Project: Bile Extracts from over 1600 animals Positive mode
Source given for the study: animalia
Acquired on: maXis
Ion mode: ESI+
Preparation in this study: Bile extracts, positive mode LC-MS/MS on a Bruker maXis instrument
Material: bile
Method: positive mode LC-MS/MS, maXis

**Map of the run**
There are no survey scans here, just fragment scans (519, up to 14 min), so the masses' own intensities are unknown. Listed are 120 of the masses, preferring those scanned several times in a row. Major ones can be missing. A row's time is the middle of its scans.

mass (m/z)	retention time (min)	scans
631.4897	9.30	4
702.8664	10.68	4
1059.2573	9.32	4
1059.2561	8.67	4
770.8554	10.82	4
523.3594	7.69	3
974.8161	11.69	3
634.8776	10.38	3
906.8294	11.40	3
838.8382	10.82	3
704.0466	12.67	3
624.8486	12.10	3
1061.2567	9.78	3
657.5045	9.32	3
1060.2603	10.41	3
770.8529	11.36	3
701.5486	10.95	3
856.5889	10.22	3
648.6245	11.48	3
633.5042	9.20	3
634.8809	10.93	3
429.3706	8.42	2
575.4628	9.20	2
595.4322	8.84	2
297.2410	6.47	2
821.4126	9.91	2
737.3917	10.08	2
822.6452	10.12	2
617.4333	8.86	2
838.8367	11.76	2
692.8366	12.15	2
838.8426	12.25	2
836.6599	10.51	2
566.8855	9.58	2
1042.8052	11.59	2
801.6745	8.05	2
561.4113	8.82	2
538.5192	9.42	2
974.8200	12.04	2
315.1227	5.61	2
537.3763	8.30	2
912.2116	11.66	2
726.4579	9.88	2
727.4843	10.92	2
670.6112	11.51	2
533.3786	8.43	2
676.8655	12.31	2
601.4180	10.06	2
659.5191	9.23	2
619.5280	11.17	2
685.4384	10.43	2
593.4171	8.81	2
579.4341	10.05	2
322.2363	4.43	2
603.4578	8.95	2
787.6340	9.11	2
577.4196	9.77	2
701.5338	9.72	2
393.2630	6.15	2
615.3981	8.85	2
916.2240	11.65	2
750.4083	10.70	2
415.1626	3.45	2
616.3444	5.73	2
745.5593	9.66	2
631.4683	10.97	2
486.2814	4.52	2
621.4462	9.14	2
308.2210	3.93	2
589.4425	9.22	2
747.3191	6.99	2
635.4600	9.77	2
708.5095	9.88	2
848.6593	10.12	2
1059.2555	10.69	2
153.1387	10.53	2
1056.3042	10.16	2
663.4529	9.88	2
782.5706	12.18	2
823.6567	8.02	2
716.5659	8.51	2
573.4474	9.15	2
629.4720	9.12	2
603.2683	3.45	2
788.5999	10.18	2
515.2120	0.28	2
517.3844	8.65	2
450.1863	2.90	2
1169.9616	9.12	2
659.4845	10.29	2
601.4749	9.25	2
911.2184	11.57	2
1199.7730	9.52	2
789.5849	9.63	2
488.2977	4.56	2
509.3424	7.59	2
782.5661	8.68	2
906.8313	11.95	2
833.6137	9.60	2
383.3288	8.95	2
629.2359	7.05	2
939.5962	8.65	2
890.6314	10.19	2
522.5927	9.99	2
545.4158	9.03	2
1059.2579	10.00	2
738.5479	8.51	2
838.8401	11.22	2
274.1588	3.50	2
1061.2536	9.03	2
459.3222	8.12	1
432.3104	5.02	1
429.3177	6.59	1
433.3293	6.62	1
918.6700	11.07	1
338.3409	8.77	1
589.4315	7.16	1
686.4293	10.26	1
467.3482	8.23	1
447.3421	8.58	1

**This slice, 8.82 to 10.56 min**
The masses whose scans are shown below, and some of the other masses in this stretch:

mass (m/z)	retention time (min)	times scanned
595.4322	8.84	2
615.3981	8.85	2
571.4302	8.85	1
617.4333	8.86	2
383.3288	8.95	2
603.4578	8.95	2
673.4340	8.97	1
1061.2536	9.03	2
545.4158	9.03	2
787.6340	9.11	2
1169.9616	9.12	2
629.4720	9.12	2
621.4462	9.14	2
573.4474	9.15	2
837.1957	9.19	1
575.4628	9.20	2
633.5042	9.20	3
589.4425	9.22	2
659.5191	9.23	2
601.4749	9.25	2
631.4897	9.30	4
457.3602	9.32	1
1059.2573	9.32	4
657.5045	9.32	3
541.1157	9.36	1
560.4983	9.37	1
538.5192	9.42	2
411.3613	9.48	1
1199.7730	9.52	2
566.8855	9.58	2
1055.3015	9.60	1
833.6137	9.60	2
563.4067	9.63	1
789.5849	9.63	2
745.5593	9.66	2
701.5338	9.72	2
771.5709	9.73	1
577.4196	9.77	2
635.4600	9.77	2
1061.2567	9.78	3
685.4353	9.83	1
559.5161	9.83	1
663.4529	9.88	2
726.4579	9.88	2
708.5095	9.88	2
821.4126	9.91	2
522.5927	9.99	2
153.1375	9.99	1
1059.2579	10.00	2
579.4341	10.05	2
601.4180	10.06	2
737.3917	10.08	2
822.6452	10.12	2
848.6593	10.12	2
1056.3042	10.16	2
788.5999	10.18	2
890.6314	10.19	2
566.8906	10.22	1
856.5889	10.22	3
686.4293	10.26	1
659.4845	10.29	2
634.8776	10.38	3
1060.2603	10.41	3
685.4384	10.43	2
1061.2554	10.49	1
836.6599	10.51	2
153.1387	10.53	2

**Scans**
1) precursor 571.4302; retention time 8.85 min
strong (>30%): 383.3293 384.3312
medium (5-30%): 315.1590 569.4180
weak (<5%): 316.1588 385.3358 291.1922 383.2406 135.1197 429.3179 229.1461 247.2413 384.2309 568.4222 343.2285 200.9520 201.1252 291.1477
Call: Ion formula probably C36H59O5+. This ion alone may not settle the call. (p = 0.64).
Fragment ions:
383.3293: C27H43O+
315.1590: C19H23O4+

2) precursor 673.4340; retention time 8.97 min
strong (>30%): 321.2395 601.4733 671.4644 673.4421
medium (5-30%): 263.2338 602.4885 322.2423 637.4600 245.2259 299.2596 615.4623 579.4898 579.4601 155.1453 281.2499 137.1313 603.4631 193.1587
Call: Losses from the precursor: HCl to 637.4600. Formula: undetermined. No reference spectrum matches.

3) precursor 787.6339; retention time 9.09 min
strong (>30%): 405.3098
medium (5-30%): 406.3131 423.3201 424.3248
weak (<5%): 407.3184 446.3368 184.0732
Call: The ion is C54H84NaO2+. (p = 1.00). Class: Steroids and steroid derivatives.
Fragment ions:
423.3201: C27H44NaO2+
405.3098: C27H42NaO+

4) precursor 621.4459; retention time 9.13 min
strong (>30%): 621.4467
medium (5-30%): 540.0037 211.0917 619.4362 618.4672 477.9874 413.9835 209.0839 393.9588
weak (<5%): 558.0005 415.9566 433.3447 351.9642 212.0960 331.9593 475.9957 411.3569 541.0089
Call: Ion formula probably C38H62NaO5+. This ion alone may not settle the call.

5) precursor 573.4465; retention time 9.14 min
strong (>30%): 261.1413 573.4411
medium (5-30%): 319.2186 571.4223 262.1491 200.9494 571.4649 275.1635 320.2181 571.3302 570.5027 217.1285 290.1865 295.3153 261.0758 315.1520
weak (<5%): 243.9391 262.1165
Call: Ion formula probably C34H62NaO5+. A better scan would help confirm this. Some main peaks are unassigned, so the spectrum may be mixed.

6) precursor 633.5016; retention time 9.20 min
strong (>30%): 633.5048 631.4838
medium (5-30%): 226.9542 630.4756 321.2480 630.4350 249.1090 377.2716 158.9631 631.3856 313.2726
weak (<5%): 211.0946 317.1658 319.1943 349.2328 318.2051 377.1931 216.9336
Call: Ion formula probably C37H70NaO6+. A better scan would help confirm this.

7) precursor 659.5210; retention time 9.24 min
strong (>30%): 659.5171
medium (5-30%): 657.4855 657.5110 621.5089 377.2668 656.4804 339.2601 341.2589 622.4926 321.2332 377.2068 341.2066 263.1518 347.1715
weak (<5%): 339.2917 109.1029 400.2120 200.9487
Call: The ion is C39H72NaO6+. A better scan would help confirm this.

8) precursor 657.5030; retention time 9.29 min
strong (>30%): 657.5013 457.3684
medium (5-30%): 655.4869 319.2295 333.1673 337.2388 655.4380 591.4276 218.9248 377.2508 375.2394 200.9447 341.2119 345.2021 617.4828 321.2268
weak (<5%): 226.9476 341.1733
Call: Ion formula probably C39H70NaO6+. A better scan would help confirm this.

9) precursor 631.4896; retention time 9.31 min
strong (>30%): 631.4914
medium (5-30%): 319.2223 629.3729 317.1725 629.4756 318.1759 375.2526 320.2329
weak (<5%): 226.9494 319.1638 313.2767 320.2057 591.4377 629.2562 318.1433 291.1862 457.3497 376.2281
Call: Ion formula probably C37H68NaO6+.

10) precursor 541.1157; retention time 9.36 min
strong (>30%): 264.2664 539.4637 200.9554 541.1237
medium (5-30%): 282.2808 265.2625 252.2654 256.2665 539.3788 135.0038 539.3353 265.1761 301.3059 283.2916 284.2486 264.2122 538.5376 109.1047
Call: Likely siloxane background ion. A better scan would help confirm this. (p = 0.93)

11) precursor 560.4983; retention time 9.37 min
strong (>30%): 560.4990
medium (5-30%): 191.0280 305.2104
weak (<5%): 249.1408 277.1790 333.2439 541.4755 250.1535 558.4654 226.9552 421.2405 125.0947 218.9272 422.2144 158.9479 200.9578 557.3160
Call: Ion formula probably C36H66NO3+. A better scan would help confirm this.

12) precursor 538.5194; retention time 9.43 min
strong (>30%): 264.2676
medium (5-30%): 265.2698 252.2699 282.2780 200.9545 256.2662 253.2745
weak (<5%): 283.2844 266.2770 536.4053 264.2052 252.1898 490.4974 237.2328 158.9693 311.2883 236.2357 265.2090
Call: ceramide; Cer 18:1;O2/16:0; C34H67NO3; [M+H]+.
Fragment ions:
282.2780: C18H36NO+
264.2676: C18H34N+
252.2699: C17H34N+

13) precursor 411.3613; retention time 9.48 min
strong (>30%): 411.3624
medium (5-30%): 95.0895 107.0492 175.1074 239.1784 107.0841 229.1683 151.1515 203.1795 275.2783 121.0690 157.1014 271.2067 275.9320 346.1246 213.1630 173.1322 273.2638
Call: Ion formula probably C29H47O+. A better scan would help confirm this.

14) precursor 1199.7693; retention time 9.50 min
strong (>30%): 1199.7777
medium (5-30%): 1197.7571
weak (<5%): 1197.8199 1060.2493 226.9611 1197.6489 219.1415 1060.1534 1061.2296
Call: Ion formula probably C73H108NaO12+.

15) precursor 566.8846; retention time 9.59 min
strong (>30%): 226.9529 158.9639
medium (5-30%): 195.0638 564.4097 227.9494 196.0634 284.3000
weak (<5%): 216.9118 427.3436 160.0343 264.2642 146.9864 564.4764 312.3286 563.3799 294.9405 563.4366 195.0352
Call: Likely salt cluster ion. (p = 0.53)

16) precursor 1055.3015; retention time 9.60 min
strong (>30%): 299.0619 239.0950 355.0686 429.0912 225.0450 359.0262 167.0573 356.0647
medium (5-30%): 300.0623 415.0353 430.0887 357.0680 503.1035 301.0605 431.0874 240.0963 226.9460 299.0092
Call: Likely siloxane background ion. (p = 0.95)

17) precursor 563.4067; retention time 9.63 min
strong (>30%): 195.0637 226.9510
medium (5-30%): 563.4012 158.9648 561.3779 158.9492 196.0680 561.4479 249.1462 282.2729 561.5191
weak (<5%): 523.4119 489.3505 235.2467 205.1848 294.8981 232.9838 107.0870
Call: Ion formula probably C35H56NaO4+. This ion alone may not settle the call. (p = 0.59).
Fragment ions:
563.4012: C35H56NaO4+ (precursor)
249.1462: C13H22NaO3+

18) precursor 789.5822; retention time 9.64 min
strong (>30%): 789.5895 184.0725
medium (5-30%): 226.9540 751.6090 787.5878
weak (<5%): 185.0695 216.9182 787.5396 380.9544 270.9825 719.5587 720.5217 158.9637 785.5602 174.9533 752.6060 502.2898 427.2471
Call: Likely formula C46H81N2O6P ([M+H]+, ion C46H82N2O6P+). (p = 0.79). Class: Sphingolipids. A better scan would help confirm this.
Fragment ions:
184.0725: C5H15NO4P+
174.9533: C3N2O5P+

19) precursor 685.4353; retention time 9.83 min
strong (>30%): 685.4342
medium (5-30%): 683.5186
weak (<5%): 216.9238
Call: The ion is C42H63NaO4P+. This ion alone may not settle the call.

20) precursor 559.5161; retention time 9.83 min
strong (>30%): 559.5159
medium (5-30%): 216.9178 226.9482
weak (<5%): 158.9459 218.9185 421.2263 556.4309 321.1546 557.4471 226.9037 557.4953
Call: Likely inorganic or metal-containing ion. A better scan would help confirm this. (p = 0.78)

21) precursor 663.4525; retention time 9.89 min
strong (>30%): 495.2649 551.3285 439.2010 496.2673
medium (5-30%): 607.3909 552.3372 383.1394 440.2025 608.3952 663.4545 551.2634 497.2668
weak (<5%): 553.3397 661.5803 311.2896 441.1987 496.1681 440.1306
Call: [M+H]+ of Tris(2,4-di-tert-butylphenyl)phosphate (C42H63O4P); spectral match. CC(C)(C)c1ccc(OP(=O)(Oc2ccc(C(C)(C)C)cc2C(C)(C)C)Oc2ccc(C(C)(C)C)cc2C(C)(C)C)c(C(C)(C)C)c1. Belongs to Organic acids and derivatives > Organic phosphoric acids and derivatives.
Fragment ions:
663.4545: C42H64O4P+ (precursor)
607.3909: C38H56O4P+ loss of C4H8
552.3372: C34H49O4P+•
551.3285: C34H48O4P+
495.2649: C30H40O4P+
439.2010: C26H32O4P+
383.1394: C22H24O4P+

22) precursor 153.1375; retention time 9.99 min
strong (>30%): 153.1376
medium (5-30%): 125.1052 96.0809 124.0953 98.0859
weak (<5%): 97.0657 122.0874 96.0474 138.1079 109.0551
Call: The ion is C9H17N2+.

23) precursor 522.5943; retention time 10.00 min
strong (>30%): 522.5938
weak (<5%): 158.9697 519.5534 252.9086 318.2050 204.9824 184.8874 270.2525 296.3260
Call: Ion formula probably C36H76N+.

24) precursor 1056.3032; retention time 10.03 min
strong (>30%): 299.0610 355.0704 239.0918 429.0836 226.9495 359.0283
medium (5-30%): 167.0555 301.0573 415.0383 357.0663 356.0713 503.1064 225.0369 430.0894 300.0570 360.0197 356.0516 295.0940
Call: Likely siloxane background ion. (p = 0.95)

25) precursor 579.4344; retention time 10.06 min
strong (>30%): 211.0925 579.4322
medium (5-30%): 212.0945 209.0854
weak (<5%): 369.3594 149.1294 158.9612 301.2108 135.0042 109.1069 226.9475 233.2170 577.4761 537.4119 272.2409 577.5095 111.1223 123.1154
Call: Likely formula C36H60O4 ([M+Na]+, ion C36H60NaO4+). (p = 0.76). Class: Steroids and steroid derivatives. A better scan would help confirm this.
Candidates for C36H60O4 [M+Na]+, with the chance of each:
33% CC(C)CCCC(C)C1CCC2C3CC=C4CC(OC(=O)CCCCCCCC(=O)O)CCC4(C)C3CCC12C
5% COC(=O)CC(CC(C)C)C(=O)OC1CCC2(C)C(=CCC3C2CCC2(C)C(C(C)CCCC(C)C)CCC32)C1
62% not listed
Fragment ions:
579.4322: C36H60NaO4+ (precursor)
211.0925: C9H16NaO4+

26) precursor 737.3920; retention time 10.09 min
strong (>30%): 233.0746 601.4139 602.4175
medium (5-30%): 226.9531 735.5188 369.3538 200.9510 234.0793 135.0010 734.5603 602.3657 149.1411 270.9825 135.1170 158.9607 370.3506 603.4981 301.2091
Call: Low-mass fragments fit 135.1170 C10H15+. Formula: undetermined. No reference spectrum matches.

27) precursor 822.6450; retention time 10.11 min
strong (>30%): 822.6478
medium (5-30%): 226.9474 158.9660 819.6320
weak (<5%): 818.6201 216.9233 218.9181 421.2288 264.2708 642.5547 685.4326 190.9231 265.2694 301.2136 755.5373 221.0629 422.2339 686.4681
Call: Ion formula probably C46H89NNaO9+. A better scan would help confirm this.

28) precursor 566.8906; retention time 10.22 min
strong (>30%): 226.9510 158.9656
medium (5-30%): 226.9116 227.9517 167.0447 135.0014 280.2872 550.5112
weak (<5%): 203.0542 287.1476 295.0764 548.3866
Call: Likely salt cluster ion. (p = 0.80)

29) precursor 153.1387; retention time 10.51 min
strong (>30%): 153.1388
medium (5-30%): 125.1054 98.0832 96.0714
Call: The ion is C9H17N2+. A better scan would help confirm this.

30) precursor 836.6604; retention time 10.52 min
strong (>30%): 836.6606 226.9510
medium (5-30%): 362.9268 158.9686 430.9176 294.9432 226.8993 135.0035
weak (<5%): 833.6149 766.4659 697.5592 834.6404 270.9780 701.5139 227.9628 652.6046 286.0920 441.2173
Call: Ion formula probably C47H91NNaO9+. This ion alone may not settle the call.

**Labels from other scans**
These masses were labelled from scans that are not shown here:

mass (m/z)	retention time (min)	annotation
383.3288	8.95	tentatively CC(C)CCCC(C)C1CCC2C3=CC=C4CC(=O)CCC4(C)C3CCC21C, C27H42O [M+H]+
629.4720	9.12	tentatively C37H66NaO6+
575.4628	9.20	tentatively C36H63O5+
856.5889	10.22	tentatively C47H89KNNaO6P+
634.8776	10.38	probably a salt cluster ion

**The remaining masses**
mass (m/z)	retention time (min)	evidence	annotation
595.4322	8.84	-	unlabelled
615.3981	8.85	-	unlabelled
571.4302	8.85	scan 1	tentatively C36H59O5+
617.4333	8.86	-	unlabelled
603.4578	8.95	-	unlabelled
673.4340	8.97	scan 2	unlabelled
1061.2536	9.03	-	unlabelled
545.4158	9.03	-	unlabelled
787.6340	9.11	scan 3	C54H84NaO2+
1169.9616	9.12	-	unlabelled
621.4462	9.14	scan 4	tentatively C38H62NaO5+
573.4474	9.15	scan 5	tentatively C34H62NaO5+ (the spectrum may be mixed)
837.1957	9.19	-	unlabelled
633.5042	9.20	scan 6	tentatively C37H70NaO6+
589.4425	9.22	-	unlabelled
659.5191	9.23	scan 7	probably C39H72NaO6+
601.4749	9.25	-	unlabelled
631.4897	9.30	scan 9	tentatively C37H68NaO6+
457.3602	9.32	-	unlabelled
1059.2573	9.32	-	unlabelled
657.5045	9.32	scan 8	tentatively C39H70NaO6+
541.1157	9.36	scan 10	probably a siloxane background ion
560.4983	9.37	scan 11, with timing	tentatively C36H66NO3+, though it may just be [M+Na]+ of the molecule that gives 538.5192 (Cer 18:1;O2/16:0)
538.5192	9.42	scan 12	Cer 18:1;O2/16:0, C34H67NO3 [M+H]+
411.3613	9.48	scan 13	tentatively C29H47O+
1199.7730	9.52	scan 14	tentatively C73H108NaO12+
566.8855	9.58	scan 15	probably a salt cluster ion
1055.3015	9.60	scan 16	probably a siloxane background ion
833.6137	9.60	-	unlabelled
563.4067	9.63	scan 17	tentatively C35H56NaO4+
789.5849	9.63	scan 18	probably C46H81N2O6P [M+H]+
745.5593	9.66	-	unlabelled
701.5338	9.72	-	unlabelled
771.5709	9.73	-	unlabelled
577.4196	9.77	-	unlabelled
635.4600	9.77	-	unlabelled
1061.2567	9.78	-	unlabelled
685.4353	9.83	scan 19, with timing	probably [M+Na]+ of the molecule that gives 663.4529 (putatively Tris(2,4-di-tert-butylphenyl)phosphate), usually a lab contaminant
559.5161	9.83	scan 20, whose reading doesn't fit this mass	unlabelled
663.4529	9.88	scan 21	putatively Tris(2,4-di-tert-butylphenyl)phosphate, C42H63O4P [M+H]+, usually a lab contaminant
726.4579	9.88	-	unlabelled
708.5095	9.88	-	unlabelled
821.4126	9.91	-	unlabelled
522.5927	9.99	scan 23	tentatively C36H76N+
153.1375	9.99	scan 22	probably C9H17N2+
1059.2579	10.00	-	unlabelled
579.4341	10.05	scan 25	probably C36H60O4 [M+Na]+
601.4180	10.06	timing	probably [M+2Na-H]+ of the molecule that gives 579.4341 (C36H60O4)
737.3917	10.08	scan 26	unlabelled
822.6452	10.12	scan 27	tentatively C46H89NNaO9+
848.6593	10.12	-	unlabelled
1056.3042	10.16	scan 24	probably a siloxane background ion
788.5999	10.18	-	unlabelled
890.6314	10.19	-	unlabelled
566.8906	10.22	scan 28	probably a salt cluster ion
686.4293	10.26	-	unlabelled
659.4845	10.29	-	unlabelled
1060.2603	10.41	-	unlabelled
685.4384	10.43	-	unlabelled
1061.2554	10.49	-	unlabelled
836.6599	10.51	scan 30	tentatively C47H91NNaO9+
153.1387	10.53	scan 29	probably C9H17N2+

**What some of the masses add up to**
- At 9.88 min, 2 masses probably come from one molecule, putatively Tris(2,4-di-tert-butylphenyl)phosphate (C42H63O4P), usually a lab contaminant: 663.4529 [M+H]+ and 685.4353 [M+Na]+.
- At 10.05 min, 2 masses probably come from one molecule, C36H60O4: 579.4341 [M+Na]+ and 601.4180 [M+2Na-H]+.